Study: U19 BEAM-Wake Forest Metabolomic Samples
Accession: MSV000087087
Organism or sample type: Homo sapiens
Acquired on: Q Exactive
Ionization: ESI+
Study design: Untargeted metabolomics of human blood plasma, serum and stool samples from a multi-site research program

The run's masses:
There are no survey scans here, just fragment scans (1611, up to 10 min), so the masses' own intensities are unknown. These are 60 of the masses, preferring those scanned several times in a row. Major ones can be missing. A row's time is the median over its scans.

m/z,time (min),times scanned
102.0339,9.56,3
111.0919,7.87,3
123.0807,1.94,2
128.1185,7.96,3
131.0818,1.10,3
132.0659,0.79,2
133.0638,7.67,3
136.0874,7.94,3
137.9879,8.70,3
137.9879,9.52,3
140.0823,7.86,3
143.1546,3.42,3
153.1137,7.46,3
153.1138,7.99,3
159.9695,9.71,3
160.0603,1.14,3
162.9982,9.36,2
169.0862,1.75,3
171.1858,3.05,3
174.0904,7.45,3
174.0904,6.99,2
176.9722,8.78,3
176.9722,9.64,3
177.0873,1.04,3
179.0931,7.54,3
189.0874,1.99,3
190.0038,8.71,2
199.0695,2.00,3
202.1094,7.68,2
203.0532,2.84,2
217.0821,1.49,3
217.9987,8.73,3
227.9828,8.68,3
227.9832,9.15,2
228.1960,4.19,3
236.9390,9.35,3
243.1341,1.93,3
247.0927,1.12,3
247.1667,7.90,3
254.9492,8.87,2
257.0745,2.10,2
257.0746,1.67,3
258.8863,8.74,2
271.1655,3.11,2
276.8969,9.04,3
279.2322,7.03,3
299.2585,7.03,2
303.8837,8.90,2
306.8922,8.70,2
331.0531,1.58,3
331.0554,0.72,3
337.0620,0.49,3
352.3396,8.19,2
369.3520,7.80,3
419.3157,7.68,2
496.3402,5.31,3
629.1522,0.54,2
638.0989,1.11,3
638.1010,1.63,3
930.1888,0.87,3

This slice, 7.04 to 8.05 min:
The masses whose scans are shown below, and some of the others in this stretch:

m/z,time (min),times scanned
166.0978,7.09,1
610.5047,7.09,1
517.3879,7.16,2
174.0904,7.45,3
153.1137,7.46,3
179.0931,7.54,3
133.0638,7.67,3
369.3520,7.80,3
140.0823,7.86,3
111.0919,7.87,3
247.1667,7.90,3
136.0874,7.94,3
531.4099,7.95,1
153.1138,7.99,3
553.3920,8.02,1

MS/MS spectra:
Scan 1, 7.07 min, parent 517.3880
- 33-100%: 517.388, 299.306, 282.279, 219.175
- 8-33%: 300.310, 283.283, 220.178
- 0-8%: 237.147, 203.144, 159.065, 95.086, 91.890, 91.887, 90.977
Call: Ion formula probably C32H53O5+. This scan alone may not settle the call. Some main peaks are unassigned, so the spectrum may be mixed.

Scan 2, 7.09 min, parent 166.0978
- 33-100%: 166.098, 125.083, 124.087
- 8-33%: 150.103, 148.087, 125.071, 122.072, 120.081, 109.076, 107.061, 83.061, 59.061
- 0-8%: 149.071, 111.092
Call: Likely formula C8H11N3O ([M+H]+, ion C8H12N3O+). Estimated probability 0.88.
Structure candidates for C8H11N3O [M+H]+, most likely first:
N-(2,5-dimethylpyrimidin-4-yl)acetamide, CC(=O)Nc1nc(C)ncc1C (in silico) 9%
CC(=O)Nc1cnc(C)nc1C (in silico) 4%
CC(=O)Nc1nc(C)cnc1C (in silico) 4%
something else 83%
Peak assignments:
166.098 C8H12N3O+ precursor
149.071 C8H9N2O+ loss of NH3
148.087 C8H10N3+ loss of H2O
125.071 C6H9N2O+ loss of C2H3N
124.087 C6H10N3+ loss of C2H2O
122.072 C6H8N3+ loss of C2H4O
111.092 C6H11N2+ loss of C2HNO
109.076 C6H9N2+ loss of C2H3NO
107.061 C6H7N2+ loss of C2H5NO
83.061 C4H7N2+ loss of C4H5NO
59.061 C2H7N2+

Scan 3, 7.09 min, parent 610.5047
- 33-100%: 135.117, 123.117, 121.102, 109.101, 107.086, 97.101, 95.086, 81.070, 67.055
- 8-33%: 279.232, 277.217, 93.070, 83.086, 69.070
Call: A weak lead: FA 36:4;O4, C36H64O6, [M+NH4]+. Estimated probability 0.51.
Peak assignments:
279.232 C18H31O2+
277.217 C18H29O2+
135.117 C10H15+
123.117 C9H15+
121.102 C9H13+
109.101 C8H13+
107.086 C8H11+
97.101 C7H13+
95.086 C7H11+
93.070 C7H9+
83.086 C6H11+
81.070 C6H9+
69.070 C5H9+
67.055 C5H7+

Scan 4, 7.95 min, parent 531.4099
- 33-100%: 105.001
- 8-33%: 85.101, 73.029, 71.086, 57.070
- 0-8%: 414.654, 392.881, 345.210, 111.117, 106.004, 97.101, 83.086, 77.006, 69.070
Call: Likely CCCCCCCCCCCCOC(=O)CCSCCC(=O)OCCCCCCC(O)CCCCC or a close isomer (C30H58O5S, [M+H]+). Estimated probability 0.85. Class: Carboxylic acids and derivatives.
Peak assignments:
345.210 C18H33O4S+
111.117 C8H15+
105.001 C3H5O2S+
97.101 C7H13+
85.101 C6H13+
83.086 C6H11+
77.006 C2H5OS+
73.029 C3H5O2+
71.086 C5H11+
69.070 C5H9+
57.070 C4H9+

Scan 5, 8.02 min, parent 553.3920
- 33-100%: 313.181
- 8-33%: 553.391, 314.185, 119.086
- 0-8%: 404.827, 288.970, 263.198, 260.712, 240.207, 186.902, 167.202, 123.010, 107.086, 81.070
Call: Comes out with scan 4, and together they fit one molecule, C30H58O5S, as [M+H]+ there and [M+Na]+ here. The ion is then C30H58NaO5S+.
Structure candidates for C30H58O5S [M+Na]+, most likely first:
Didodecyl 3,3'-sulphinylbispropionate, CCCCCCCCCCCCOC(=O)CC[S+]([O-])CCC(=O)OCCCCCCCCCCCC 37%
something else 63%
Peak assignments:
553.391 C30H58NaO5S+ precursor
313.181 C15H30NaO3S+
263.198 C15H28NaO2+
119.086 C9H11+
107.086 C8H11+
81.070 C6H9+

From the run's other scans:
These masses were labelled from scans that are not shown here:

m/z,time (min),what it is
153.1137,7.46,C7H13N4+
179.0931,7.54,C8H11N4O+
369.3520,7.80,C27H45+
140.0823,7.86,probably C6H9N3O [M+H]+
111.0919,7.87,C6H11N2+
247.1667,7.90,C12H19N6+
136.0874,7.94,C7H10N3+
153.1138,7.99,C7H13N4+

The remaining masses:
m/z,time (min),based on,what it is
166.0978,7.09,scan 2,probably C8H11N3O [M+H]+
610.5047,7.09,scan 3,"tentatively FA 36:4;O4, C36H64O6 [M+NH4]+"
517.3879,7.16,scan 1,tentatively C32H53O5+ (the spectrum may be mixed)
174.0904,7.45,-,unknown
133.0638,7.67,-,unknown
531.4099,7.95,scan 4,"likely CCCCCCCCCCCCOC(=O)CCSCCC(=O)OCCCCCCC(O)CCCCC or an isomer, C30H58O5S [M+H]+, usually a lab contaminant"
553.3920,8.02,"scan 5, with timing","probably [M+Na]+ of the molecule that gives 531.4099 (likely CCCCCCCCCCCCOC(=O)CCSCCC(=O)OCCCCCCC(O)CCCCC or an isomer), usually a lab contaminant"

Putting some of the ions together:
- At 7.95 min, 2 masses probably come from one molecule, likely CCCCCCCCCCCCOC(=O)CCSCCC(=O)OCCCCCCC(O)CCCCC or an isomer (C30H58O5S), usually a lab contaminant: 531.4099 [M+H]+ and 553.3920 [M+Na]+.